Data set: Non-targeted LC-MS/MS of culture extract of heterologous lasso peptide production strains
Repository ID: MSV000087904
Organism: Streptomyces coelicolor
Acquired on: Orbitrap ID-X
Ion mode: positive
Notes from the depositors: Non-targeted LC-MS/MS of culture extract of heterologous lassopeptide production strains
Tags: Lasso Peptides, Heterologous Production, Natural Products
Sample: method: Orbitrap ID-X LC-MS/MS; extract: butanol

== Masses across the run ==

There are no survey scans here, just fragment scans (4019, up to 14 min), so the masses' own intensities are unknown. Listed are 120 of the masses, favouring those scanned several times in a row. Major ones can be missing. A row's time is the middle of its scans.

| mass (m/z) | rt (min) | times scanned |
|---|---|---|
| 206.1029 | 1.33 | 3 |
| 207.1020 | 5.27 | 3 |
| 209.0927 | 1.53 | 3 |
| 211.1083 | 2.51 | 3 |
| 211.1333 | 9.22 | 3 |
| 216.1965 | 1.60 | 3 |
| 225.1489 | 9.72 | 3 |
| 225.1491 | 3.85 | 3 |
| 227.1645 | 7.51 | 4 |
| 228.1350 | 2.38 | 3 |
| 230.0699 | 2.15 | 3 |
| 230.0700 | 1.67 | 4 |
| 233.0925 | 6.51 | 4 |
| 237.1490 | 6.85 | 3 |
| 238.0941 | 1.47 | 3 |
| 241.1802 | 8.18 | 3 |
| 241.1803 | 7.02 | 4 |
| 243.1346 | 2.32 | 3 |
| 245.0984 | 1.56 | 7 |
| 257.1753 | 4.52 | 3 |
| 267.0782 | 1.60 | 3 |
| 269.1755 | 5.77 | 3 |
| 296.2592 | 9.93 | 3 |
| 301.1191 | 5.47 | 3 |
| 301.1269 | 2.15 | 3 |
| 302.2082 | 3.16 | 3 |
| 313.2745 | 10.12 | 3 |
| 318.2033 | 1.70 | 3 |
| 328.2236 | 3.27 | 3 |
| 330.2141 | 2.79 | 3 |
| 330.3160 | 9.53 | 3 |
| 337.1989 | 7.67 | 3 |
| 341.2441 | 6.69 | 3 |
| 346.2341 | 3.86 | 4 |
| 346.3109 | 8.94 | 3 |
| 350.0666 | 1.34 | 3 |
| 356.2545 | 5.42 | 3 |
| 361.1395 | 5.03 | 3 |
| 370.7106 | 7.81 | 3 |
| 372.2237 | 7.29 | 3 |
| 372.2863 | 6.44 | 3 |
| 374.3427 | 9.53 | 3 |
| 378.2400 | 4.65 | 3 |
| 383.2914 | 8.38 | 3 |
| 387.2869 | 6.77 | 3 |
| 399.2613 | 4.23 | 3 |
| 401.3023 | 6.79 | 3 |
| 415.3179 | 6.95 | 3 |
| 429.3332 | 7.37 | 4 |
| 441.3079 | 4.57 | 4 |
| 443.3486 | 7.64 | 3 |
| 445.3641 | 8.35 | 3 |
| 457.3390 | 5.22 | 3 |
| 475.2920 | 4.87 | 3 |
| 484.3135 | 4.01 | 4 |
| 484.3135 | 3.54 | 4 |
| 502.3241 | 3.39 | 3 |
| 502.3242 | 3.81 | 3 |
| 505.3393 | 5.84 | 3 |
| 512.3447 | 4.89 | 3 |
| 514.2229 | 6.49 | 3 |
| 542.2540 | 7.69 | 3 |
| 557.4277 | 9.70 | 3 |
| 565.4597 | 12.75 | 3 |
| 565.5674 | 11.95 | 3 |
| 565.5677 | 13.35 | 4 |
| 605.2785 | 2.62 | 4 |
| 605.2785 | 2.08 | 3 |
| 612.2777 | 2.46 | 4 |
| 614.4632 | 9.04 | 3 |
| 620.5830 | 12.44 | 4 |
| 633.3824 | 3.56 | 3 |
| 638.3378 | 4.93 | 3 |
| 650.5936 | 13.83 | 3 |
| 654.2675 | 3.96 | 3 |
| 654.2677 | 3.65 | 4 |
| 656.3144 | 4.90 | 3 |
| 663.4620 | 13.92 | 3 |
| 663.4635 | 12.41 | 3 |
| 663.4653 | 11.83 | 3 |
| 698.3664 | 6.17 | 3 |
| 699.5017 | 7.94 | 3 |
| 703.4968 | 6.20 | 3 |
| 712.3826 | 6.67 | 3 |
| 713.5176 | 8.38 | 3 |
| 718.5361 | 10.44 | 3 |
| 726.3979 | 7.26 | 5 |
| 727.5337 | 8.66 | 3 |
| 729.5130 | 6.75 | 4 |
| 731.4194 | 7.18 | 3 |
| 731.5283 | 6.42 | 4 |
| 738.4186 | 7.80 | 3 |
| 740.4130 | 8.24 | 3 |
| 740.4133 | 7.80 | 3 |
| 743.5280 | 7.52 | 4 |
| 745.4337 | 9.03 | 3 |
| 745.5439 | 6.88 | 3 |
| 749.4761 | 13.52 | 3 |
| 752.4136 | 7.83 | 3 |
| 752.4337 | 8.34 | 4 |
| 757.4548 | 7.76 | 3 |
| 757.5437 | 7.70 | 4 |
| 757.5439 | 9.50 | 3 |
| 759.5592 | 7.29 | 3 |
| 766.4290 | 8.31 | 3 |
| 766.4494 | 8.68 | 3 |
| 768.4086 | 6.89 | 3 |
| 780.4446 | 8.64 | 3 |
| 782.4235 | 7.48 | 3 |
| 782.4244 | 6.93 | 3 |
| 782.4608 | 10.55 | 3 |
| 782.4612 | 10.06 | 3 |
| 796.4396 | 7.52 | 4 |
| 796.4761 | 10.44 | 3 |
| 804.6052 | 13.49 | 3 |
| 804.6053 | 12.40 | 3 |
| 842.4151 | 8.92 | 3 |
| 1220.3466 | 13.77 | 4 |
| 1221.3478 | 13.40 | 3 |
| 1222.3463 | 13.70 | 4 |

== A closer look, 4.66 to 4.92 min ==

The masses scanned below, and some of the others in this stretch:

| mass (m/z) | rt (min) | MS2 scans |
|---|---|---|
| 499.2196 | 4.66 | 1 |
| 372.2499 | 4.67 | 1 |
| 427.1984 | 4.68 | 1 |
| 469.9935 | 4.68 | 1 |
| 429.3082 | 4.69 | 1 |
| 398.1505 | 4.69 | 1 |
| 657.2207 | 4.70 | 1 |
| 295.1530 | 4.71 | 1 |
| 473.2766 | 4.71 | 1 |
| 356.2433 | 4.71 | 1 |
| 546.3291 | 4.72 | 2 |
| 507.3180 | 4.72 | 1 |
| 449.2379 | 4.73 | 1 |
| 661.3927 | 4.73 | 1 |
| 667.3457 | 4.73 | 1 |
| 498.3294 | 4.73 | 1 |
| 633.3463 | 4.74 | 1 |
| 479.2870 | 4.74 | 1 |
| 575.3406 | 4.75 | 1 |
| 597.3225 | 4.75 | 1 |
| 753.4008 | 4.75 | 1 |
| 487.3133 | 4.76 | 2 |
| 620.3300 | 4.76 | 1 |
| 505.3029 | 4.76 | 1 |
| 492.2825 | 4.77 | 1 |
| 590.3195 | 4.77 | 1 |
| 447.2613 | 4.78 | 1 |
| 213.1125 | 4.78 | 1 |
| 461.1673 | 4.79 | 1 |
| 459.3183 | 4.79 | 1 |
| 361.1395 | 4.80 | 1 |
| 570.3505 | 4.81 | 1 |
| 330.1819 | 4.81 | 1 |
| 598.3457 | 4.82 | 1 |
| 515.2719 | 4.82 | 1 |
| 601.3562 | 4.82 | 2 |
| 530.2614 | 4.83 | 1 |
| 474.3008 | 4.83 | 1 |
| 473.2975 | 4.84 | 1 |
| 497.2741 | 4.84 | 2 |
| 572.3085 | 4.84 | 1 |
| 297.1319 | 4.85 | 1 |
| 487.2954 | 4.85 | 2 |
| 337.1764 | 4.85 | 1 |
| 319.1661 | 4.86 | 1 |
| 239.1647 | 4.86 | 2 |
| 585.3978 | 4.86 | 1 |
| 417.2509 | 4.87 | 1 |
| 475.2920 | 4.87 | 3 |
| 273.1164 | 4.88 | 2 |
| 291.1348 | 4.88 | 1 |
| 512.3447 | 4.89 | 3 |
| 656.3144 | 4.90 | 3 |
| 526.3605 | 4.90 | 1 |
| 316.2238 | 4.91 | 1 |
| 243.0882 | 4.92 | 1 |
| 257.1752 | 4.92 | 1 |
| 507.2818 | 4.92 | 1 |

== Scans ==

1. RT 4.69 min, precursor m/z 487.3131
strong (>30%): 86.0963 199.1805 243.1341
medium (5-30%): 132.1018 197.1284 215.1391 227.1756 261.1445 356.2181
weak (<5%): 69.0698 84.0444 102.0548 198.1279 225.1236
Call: C23H43N4O7+; most likely C23H42N4O7 as [M+H]+. No structure assigned.
Assigned peaks: 356.2181 = C17H30N3O5+; 261.1445 = C11H21N2O5+; 243.1341 = C11H19N2O4+; 227.1756 = C12H23N2O2+; 215.1391 = C10H19N2O3+; 199.1805 = C11H23N2O+; 197.1284 = C10H17N2O2+; 132.1018 = C6H14NO2+; 86.0963 = C5H12N+; 69.0698 = C5H9+

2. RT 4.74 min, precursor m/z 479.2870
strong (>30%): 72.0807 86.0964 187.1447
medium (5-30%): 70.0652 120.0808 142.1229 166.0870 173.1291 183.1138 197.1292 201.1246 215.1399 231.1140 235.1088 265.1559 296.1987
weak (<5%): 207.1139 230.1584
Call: C24H39N4O6+; most likely C24H38N4O6 as [M+H]+. No structure assigned.
Assigned peaks: 265.1559 = C14H21N2O3+; 235.1088 = C12H15N2O3+; 215.1399 = C10H19N2O3+; 207.1139 = C11H15N2O2+; 197.1292 = C10H17N2O2+; 187.1447 = C9H19N2O2+; 183.1138 = C9H15N2O2+; 173.1291 = C8H17N2O2+; 166.0870 = C9H12NO2+; 142.1229 = C8H16NO+; 120.0808 = C8H10N+; 86.0964 = C5H12N+; 72.0807 = C4H10N+; 70.0652 = C4H8N+

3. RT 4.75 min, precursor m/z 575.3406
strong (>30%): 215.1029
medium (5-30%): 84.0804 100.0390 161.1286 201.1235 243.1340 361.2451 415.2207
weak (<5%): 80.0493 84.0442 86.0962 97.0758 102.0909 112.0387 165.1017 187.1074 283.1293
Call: C25H47N6O9+; most likely C25H46N6O9 as [M+H]+. No structure assigned.
Assigned peaks: 361.2451 = C16H33N4O5+; 243.1340 = C11H19N2O4+; 215.1029 = C9H15N2O4+; 201.1235 = C9H17N2O3+; 161.1286 = C7H17N2O2+; 100.0390 = C4H6NO2+; 86.0962 = C5H12N+; 84.0804 = C5H10N+; 84.0442 = C4H6NO+

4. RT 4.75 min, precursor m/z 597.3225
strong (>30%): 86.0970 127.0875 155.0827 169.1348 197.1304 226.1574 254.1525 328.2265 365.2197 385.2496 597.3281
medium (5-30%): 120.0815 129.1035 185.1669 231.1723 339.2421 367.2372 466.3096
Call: Comes out with scan 3, and together they fit one molecule, C25H46N6O9, as [M+H]+ there and [M+Na]+ here. Going by this scan only: Small ions: 120.0815 C8H10N+, 86.0970 C5H12N+. No confident formula. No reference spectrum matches.

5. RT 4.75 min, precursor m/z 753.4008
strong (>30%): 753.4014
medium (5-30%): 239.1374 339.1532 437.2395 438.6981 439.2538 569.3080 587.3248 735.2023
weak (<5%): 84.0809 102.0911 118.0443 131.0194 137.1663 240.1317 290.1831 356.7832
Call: Small ions: 102.0911 C5H12NO+, 84.0809 C5H10N+. No confident formula. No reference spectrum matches.

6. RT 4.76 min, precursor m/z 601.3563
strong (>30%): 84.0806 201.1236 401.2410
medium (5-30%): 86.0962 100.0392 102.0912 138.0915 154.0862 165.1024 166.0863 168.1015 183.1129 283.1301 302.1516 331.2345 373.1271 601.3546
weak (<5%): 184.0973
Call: Neutral formula C27H48N6O9 ([M+H]+); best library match deferrioxamine E, SMILES C1(=O)CCC(=O)N(O)CCCCCNC(=O)CCC(=O)N(O)CCCCCNC(=O)CCC(=O)N(O)CCCCCN1. Compound class: Phenylpropanoids and polyketides > Macrolactams.
Assigned peaks: 601.3546 = precursor; 201.1236 = C9H17N2O3+; 184.0973 = C9H14NO3+; 183.1129 = C9H15N2O2+; 168.1015 = C9H14NO2+; 166.0863 = C9H12NO2+; 165.1024 = C9H13N2O+; 154.0862 = C8H12NO2+; 138.0915 = C8H12NO+; 102.0912 = C5H12NO+; 100.0392 = C4H6NO2+; 86.0962 = C5H12N+; 84.0806 = C5H10N+

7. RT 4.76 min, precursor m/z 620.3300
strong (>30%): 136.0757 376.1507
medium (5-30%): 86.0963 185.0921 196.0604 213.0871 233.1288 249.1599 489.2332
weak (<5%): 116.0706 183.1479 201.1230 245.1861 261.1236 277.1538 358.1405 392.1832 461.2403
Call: C30H46N5O9+; most likely C30H45N5O9 as [M+H]+. No structure assigned. Class: Polypeptides.
Assigned peaks: 489.2332 = C24H33N4O7+; 461.2403 = C23H33N4O6+; 376.1507 = C18H22N3O6+; 358.1405 = C18H20N3O5+; 249.1599 = C14H21N2O2+; 233.1288 = C13H17N2O2+; 213.0871 = C9H13N2O4+; 201.1230 = C9H17N2O3+; 196.0604 = C9H10NO4+; 185.0921 = C8H13N2O3+; 136.0757 = C8H10NO+; 86.0963 = C5H12N+

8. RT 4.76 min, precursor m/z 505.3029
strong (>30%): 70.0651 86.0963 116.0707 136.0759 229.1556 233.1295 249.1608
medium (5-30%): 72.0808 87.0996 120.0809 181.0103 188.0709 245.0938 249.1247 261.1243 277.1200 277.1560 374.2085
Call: Tentatively CCC(C)C(NC(=O)C1CCCN1C(=O)C(NC(=O)C(N)Cc1ccc(O)cc1)C(C)CC)C(=O)O or a related isomer (C26H40N4O6, [M+H]+).
Assigned peaks: 374.2085 = C20H28N3O4+; 277.1560 = C15H21N2O3+; 277.1200 = C17H15N3O+•; 261.1243 = C14H17N2O3+; 249.1608 = C14H21N2O2+; 233.1295 = C13H17N2O2+; 229.1556 = C11H21N2O3+; 188.0709 = C11H10NO2+; 136.0759 = C8H10NO+; 120.0809 = C8H10N+; 116.0707 = C5H10NO2+; 86.0963 = C5H12N+; 72.0808 = C4H10N+; 70.0651 = C4H8N+

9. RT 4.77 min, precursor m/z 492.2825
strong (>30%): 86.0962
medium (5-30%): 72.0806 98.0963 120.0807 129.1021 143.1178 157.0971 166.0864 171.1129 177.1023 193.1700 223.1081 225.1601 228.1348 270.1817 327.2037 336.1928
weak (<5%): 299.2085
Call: C24H38N5O6+; most likely C24H37N5O6 as [M+H]+. No structure assigned. Class: Polypeptides.
Chance of each structure for C24H37N5O6 [M+H]+: CC(C)CC(NC(=O)CNC(=O)C(N)C(C)C)C(=O)NCC(=O)NC(Cc1ccccc1)C(=O)O (in silico) 0.19; something else 0.81
Assigned peaks: 336.1928 = C17H26N3O4+; 327.2037 = C15H27N4O4+; 299.2085 = C14H27N4O3+; 270.1817 = C13H24N3O3+; 228.1348 = C10H18N3O3+; 225.1601 = C12H21N2O2+; 223.1081 = C11H15N2O3+; 193.1700 = C12H21N2+; 177.1023 = C10H13N2O+; 171.1129 = C8H15N2O2+; 166.0864 = C9H12NO2+; 157.0971 = C7H13N2O2+; 143.1178 = C7H15N2O+; 129.1021 = C6H13N2O+; 120.0807 = C8H10N+; 98.0963 = C6H12N+; 86.0962 = C5H12N+; 72.0806 = C4H10N+

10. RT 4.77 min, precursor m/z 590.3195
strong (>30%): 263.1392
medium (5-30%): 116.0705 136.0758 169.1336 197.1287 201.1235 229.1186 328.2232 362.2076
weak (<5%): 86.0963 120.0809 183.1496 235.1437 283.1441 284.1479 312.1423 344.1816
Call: Tentatively CC(C)CC(N)C(=O)NC(C(=O)NC(Cc1ccccc1)C(=O)N1CCCC1C(=O)NC(CC(=O)O)C(=O)O)C(C)C or a related isomer (C29H43N5O8, [M+H]+).
Assigned peaks: 362.2076 = C19H28N3O4+; 328.2232 = C16H30N3O4+; 263.1392 = C14H19N2O3+; 229.1186 = C10H17N2O4+; 201.1235 = C9H17N2O3+; 197.1287 = C10H17N2O2+; 169.1336 = C9H17N2O+; 136.0758 = C8H10NO+; 116.0705 = C5H10NO2+

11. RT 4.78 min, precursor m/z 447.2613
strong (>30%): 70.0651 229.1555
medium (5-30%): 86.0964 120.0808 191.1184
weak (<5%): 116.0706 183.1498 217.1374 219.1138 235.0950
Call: C23H35N4O5+; most likely C23H34N4O5 as [M+H]+. No structure assigned. Class: Polypeptides.
Assigned peaks: 229.1555 = C11H21N2O3+; 191.1184 = C11H15N2O+; 120.0808 = C8H10N+; 116.0706 = C5H10NO2+; 86.0964 = C5H12N+; 70.0651 = C4H8N+

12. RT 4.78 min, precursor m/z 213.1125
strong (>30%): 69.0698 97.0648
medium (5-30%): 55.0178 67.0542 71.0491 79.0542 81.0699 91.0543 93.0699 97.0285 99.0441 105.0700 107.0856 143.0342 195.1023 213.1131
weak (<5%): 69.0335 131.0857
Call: The ion is C11H17O4+.
Assigned peaks: 213.1131 = precursor; 195.1023 = C11H15O3+ (loss of H2O); 143.0342 = C6H7O4+ (loss of C5H10); 131.0857 = C10H11+; 107.0856 = C8H11+; 105.0700 = C8H9+; 99.0441 = C5H7O2+; 97.0648 = C6H9O+; 97.0285 = C5H5O2+; 93.0699 = C7H9+; 91.0543 = C7H7+; 81.0699 = C6H9+; 79.0542 = C6H7+; 71.0491 = C4H7O+; 69.0698 = C5H9+; 69.0335 = C4H5O+; 67.0542 = C5H7+; 55.0178 = C3H3O+

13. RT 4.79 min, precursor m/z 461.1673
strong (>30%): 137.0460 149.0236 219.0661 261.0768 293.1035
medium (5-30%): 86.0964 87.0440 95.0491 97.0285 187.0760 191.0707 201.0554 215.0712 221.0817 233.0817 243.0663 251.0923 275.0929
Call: Small ions: 137.0460 C5H5N4O+, 97.0285 C5H5O2+, 95.0491 C6H7O+, 87.0440 C4H7O2+, 86.0964 C5H12N+. Tentative formulas, best first: C21H25N4O8+ 0.27. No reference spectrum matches.

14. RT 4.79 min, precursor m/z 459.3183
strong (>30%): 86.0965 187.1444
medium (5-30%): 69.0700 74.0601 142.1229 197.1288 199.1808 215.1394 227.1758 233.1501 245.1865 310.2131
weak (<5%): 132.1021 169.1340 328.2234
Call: C22H43N4O6+; most likely C22H42N4O6 as [M+H]+. No structure assigned.
Assigned peaks: 310.2131 = C16H28N3O3+; 245.1865 = C12H25N2O3+; 233.1501 = C10H21N2O4+; 227.1758 = C12H23N2O2+; 215.1394 = C10H19N2O3+; 199.1808 = C11H23N2O+; 197.1288 = C10H17N2O2+; 187.1444 = C9H19N2O2+; 142.1229 = C8H16NO+; 86.0965 = C5H12N+; 74.0601 = C3H8NO+; 69.0700 = C5H9+

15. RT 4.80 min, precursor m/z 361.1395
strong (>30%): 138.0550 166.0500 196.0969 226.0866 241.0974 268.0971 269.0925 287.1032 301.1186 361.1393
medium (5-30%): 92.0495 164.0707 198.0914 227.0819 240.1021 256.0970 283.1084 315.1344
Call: C18H21N2O6+; most likely C18H20N2O6 as [M+H]+. No structure assigned.
Assigned peaks: 361.1393 = precursor; 315.1344 = C17H19N2O4+ (loss of CH2O2); 301.1186 = C16H17N2O4+ (loss of C2H4O2); 287.1032 = C15H15N2O4+ (loss of C3H6O2); 283.1084 = C16H15N2O3+ (loss of C2H6O3); 269.0925 = C15H13N2O3+ (loss of C3H8O3); 268.0971 = C16H14NO3+ (loss of C2H7NO3); 256.0970 = C15H14NO3+; 241.0974 = C14H13N2O2+; 240.1021 = C15H14NO2+; 227.0819 = C13H11N2O2+; 226.0866 = C14H12NO2+; 198.0914 = C13H12NO+; 196.0969 = C10H14NO3+; 166.0500 = C8H8NO3+; 164.0707 = C9H10NO2+; 138.0550 = C7H8NO2+; 92.0495 = C6H6N+

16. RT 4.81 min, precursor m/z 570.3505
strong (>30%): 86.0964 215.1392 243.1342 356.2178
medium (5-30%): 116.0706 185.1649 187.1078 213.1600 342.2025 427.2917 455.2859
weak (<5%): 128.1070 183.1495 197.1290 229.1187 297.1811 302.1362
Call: C27H48N5O8+; most likely C27H47N5O8 as [M+H]+. No structure assigned.
Assigned peaks: 455.2859 = C22H39N4O6+; 427.2917 = C21H39N4O5+; 356.2178 = C17H30N3O5+; 342.2025 = C16H28N3O5+; 243.1342 = C11H19N2O4+; 215.1392 = C10H19N2O3+; 213.1600 = C11H21N2O2+; 187.1078 = C8H15N2O3+; 185.1649 = C10H21N2O+; 116.0706 = C5H10NO2+; 86.0964 = C5H12N+

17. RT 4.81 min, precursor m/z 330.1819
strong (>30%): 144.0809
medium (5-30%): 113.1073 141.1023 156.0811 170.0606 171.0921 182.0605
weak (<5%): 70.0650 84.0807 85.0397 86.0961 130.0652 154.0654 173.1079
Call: C18H24N3O3+; most likely C18H23N3O3 as [M+H]+. No structure assigned. Class: Carboxylic acids and derivatives.
Chance of each structure for C18H23N3O3 [M+H]+: CC(C)CC(NC(=O)C1Cc2c([nH]c3ccccc23)CN1)C(=O)O (in silico) 0.10; CCC(C)C(NC(=O)C1Cc2c([nH]c3ccccc23)CN1)C(=O)O (in silico) 0.03; something else 0.87
Assigned peaks: 182.0605 = C12H8NO+; 171.0921 = C11H11N2+; 170.0606 = C11H8NO+; 156.0811 = C11H10N+; 154.0654 = C11H8N+; 144.0809 = C10H10N+; 141.1023 = C7H13N2O+; 113.1073 = C6H13N2+; 86.0961 = C5H12N+; 84.0807 = C5H10N+; 70.0650 = C4H8N+

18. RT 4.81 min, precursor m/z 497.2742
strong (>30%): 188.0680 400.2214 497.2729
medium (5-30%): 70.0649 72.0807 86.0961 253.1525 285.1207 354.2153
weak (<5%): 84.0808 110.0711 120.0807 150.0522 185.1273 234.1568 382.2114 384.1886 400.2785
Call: Appears at about the same time as scan 14, and together they fit one molecule, C22H42N4O6, as [M+H]+ there and [M+K]+ here. From this scan alone: C25H38N4NaO5+; most likely C25H38N4O5 as [M+Na]+. No structure assigned. Class: Polypeptides.
Assigned peaks: 497.2729 = precursor; 400.2214 = C20H31N3NaO4+ (loss of C5H7NO); 384.1886 = C19H27N3NaO4+; 354.2153 = C19H29N3NaO2+; 253.1525 = C11H22N2NaO3+; 234.1568 = C11H21N3NaO+; 188.0680 = C9H11NNaO2+; 150.0522 = C6H9NNaO2+; 120.0807 = C8H10N+; 110.0711 = C5H8N3+; 86.0961 = C5H12N+; 84.0808 = C5H10N+; 72.0807 = C4H10N+; 70.0649 = C4H8N+

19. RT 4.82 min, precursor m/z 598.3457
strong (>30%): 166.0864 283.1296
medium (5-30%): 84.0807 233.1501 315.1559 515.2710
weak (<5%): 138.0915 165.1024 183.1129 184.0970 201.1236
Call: Small ions: 84.0807 C5H10N+. No confident formula. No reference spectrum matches.

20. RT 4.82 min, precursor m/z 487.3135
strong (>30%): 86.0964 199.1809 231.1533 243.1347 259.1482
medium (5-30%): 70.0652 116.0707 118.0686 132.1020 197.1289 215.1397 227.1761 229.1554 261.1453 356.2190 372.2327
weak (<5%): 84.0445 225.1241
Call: C23H43N4O7+; most likely C23H42N4O7 as [M+H]+. No structure assigned.
Assigned peaks: 356.2190 = C17H30N3O5+; 261.1453 = C11H21N2O5+; 259.1482 = C20H19+; 243.1347 = C11H19N2O4+; 229.1554 = C11H21N2O3+; 227.1761 = C12H23N2O2+; 215.1397 = C10H19N2O3+; 199.1809 = C11H23N2O+; 197.1289 = C10H17N2O2+; 132.1020 = C6H14NO2+; 116.0707 = C5H10NO2+; 86.0964 = C5H12N+; 84.0445 = C4H6NO+; 70.0652 = C4H8N+

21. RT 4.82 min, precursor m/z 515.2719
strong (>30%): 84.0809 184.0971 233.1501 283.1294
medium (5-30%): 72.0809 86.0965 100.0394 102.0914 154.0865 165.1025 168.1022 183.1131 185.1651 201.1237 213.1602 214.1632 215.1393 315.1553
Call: C23H39N4O9+; most likely C23H38N4O9 as [M+H]+. No structure assigned.
Assigned peaks: 315.1553 = C14H23N2O6+; 283.1294 = C13H19N2O5+; 233.1501 = C10H21N2O4+; 215.1393 = C10H19N2O3+; 213.1602 = C11H21N2O2+; 201.1237 = C9H17N2O3+; 185.1651 = C10H21N2O+; 184.0971 = C9H14NO3+; 183.1131 = C9H15N2O2+; 168.1022 = C9H14NO2+; 165.1025 = C9H13N2O+; 154.0865 = C8H12NO2+; 102.0914 = C5H12NO+; 100.0394 = C4H6NO2+; 86.0965 = C5H12N+; 84.0809 = C5H10N+; 72.0809 = C4H10N+

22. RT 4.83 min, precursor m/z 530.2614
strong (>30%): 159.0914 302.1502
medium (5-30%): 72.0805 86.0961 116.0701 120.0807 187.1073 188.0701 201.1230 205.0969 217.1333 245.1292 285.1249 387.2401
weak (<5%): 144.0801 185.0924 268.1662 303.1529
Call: C26H36N5O7+; most likely C26H35N5O7 as [M+H]+. No structure assigned.
Assigned peaks: 387.2401 = C21H31N4O3+; 302.1502 = C16H20N3O3+; 268.1662 = C13H22N3O3+; 245.1292 = C14H17N2O2+; 217.1333 = C13H17N2O+; 205.0969 = C11H13N2O2+; 201.1230 = C9H17N2O3+; 188.0701 = C11H10NO2+; 187.1073 = C8H15N2O3+; 159.0914 = C10H11N2+; 144.0801 = C10H10N+; 120.0807 = C8H10N+; 116.0701 = C5H10NO2+; 86.0961 = C5H12N+; 72.0805 = C4H10N+

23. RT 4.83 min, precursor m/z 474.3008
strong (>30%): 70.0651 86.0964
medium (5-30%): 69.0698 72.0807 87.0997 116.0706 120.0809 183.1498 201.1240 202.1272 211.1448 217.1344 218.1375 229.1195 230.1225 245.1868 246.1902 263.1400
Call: Small ions: 120.0809 C8H10N+, 116.0706 C5H10NO2+, 86.0964 C5H12N+, 72.0807 C4H10N+, 70.0651 C4H8N+, 69.0698 C5H9+. No confident formula. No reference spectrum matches.

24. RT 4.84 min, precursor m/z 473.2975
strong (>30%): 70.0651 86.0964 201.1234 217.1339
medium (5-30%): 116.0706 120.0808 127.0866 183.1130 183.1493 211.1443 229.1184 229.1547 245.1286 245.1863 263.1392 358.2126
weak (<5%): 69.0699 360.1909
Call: C22H41N4O7+; most likely C22H40N4O7 as [M+H]+. No structure assigned.
Assigned peaks: 360.1909 = C19H26N3O4+; 358.2126 = C20H28N3O3+; 245.1863 = C12H25N2O3+; 245.1286 = C14H17N2O2+; 229.1547 = C11H21N2O3+; 229.1184 = C10H17N2O4+; 217.1339 = C13H17N2O+; 211.1443 = C11H19N2O2+; 201.1234 = C9H17N2O3+; 183.1493 = C10H19N2O+; 183.1130 = C9H15N2O2+; 127.0866 = C6H11N2O+; 120.0808 = C8H10N+; 116.0706 = C5H10NO2+; 86.0964 = C5H12N+; 70.0651 = C4H8N+; 69.0699 = C5H9+

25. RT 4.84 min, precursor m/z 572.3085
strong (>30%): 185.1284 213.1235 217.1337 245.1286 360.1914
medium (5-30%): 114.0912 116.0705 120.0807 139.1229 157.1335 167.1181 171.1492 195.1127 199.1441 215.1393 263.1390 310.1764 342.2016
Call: C29H42N5O7+; most likely C29H41N5O7 as [M+H]+. No structure assigned.
Assigned peaks: 360.1914 = C19H26N3O4+; 342.2016 = C16H28N3O5+; 310.1764 = C15H24N3O4+; 263.1390 = C14H19N2O3+; 245.1286 = C14H17N2O2+; 217.1337 = C13H17N2O+; 215.1393 = C10H19N2O3+; 213.1235 = C10H17N2O3+; 199.1441 = C10H19N2O2+; 195.1127 = C10H15N2O2+; 185.1284 = C9H17N2O2+; 171.1492 = C9H19N2O+; 167.1181 = C9H15N2O+; 157.1335 = C8H17N2O+; 139.1229 = C8H15N2+; 120.0807 = C8H10N+; 116.0705 = C5H10NO2+; 114.0912 = C6H12NO+

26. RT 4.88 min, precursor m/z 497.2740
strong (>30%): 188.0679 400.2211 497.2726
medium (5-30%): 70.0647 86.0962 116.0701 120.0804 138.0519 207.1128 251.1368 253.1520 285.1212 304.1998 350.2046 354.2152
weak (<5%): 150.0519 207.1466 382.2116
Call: Appears at about the same time as scan 14, and together they fit one molecule, C22H42N4O6, as [M+H]+ there and [M+K]+ here. From this scan alone: C25H38N4NaO5+; most likely C25H38N4O5 as [M+Na]+. No structure assigned.
Assigned peaks: 497.2726 = precursor; 400.2211 = C20H31N3NaO4+ (loss of C5H7NO); 354.2152 = C19H29N3NaO2+; 350.2046 = C16H29N3NaO4+; 304.1998 = C15H27N3NaO2+; 285.1212 = C14H18N2NaO3+; 253.1520 = C11H22N2NaO3+; 251.1368 = C11H20N2NaO3+; 207.1466 = C10H20N2NaO+; 207.1128 = C11H15N2O2+; 188.0679 = C9H11NNaO2+; 120.0804 = C8H10N+; 116.0701 = C5H10NO2+; 86.0962 = C5H12N+; 70.0647 = C4H8N+

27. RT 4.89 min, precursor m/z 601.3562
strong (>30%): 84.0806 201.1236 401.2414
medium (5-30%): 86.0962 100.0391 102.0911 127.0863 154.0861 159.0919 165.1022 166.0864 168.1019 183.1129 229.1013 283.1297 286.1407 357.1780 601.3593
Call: Level 3: C27H48N6O9 | [M+H]+ | deferrioxamine E or isomer | N1CCCCCN(O)C(=O)CCC(=O)NCCCCCN(O)C(=O)CCC(=O)NCCCCCN(O)C(=O)CCC1=O. Class: Macrolactams.
Assigned peaks: 601.3593 = precursor; 201.1236 = C9H17N2O3+; 183.1129 = C9H15N2O2+; 168.1019 = C9H14NO2+; 166.0864 = C9H12NO2+; 165.1022 = C9H13N2O+; 154.0861 = C8H12NO2+; 102.0911 = C5H12NO+; 100.0391 = C4H6NO2+; 84.0806 = C5H10N+

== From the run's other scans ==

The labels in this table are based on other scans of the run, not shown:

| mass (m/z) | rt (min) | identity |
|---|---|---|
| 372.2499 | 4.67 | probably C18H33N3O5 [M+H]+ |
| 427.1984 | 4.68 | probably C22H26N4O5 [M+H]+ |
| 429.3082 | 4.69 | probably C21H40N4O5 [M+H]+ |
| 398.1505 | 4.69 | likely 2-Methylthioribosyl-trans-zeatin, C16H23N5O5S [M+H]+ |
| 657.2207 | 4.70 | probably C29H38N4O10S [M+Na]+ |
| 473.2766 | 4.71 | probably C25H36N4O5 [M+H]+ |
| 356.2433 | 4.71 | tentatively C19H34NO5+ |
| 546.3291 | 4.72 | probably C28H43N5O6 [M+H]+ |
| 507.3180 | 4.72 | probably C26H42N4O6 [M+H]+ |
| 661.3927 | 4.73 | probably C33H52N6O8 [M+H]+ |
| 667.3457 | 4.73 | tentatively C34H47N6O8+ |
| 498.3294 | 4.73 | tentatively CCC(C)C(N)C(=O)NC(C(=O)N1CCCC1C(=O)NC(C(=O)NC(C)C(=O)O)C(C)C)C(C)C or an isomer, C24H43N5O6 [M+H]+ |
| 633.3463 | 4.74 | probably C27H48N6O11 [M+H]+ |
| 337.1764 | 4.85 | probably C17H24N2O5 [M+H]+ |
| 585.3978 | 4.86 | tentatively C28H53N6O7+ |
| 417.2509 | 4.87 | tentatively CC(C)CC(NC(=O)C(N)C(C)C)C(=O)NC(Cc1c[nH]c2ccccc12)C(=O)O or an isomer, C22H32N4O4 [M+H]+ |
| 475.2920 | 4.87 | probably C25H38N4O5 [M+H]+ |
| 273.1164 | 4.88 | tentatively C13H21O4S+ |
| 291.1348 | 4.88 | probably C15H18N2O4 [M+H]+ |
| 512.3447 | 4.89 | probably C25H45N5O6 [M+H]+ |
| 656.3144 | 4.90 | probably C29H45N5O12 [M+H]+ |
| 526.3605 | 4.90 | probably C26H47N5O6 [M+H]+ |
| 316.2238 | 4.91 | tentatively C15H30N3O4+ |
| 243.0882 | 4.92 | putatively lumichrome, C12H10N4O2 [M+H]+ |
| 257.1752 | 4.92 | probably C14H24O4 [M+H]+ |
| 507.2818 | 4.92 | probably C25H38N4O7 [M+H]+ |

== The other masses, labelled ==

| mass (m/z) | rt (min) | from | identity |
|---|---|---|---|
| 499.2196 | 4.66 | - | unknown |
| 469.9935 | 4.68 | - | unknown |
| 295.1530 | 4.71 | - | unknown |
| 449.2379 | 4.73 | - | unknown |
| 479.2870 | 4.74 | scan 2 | probably C24H38N4O6 [M+H]+ |
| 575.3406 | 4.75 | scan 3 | probably C25H46N6O9 [M+H]+ |
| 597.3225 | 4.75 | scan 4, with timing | probably [M+Na]+ of the molecule that gives 575.3406 (C25H46N6O9) |
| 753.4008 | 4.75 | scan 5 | unknown |
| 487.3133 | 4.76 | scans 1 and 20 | probably C23H42N4O7 [M+H]+ |
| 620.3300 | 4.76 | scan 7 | probably C30H45N5O9 [M+H]+ |
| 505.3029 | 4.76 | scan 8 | tentatively CCC(C)C(NC(=O)C1CCCN1C(=O)C(NC(=O)C(N)Cc1ccc(O)cc1)C(C)CC)C(=O)O or an isomer, C26H40N4O6 [M+H]+ |
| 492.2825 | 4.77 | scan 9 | probably C24H37N5O6 [M+H]+ |
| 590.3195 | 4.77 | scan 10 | tentatively CC(C)CC(N)C(=O)NC(C(=O)NC(Cc1ccccc1)C(=O)N1CCCC1C(=O)NC(CC(=O)O)C(=O)O)C(C)C or an isomer, C29H43N5O8 [M+H]+ |
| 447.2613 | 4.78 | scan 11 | probably C23H34N4O5 [M+H]+ |
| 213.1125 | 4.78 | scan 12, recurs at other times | C11H17O4+ (perhaps background, or a peak's tail) |
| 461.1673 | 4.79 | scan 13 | unknown |
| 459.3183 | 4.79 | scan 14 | probably C22H42N4O6 [M+H]+ |
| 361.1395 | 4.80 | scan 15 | probably C18H20N2O6 [M+H]+ |
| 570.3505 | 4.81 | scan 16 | probably C27H47N5O8 [M+H]+ |
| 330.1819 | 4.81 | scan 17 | probably C18H23N3O3 [M+H]+ |
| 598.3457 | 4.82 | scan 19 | unknown |
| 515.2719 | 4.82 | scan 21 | probably C23H38N4O9 [M+H]+ |
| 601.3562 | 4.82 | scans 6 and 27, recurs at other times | putatively deferrioxamine E, C27H48N6O9 [M+H]+ (perhaps background, or a peak's tail) |
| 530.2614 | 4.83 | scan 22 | probably C26H35N5O7 [M+H]+ |
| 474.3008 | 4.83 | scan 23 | unknown |
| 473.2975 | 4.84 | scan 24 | probably C22H40N4O7 [M+H]+ |
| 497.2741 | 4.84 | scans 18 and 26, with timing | probably C25H38N4O5 [M+Na]+, though it may just be [M+K]+ of the molecule that gives 459.3183 (C22H42N4O6) |
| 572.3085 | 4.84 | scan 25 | probably C29H41N5O7 [M+H]+ |
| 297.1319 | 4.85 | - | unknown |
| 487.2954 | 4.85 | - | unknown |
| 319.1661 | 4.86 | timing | probably [M+H-H2O]+ of the molecule that gives 337.1764 (C17H24N2O5) |
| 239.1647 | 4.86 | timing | probably [M+H-H2O]+ of the molecule that gives 257.1752 (C14H24O4) |

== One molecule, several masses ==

- At 4.75 min, 2 masses probably come from one molecule, C25H46N6O9: 575.3406 [M+H]+ and 597.3225 [M+Na]+.
- At 4.85 min, 2 masses probably come from one molecule, C17H24N2O5: 337.1764 [M+H]+ and 319.1661 [M+H-H2O]+.
- At 4.92 min, 2 masses probably come from one molecule, C14H24O4: 257.1752 [M+H]+ and 239.1647 [M+H-H2O]+.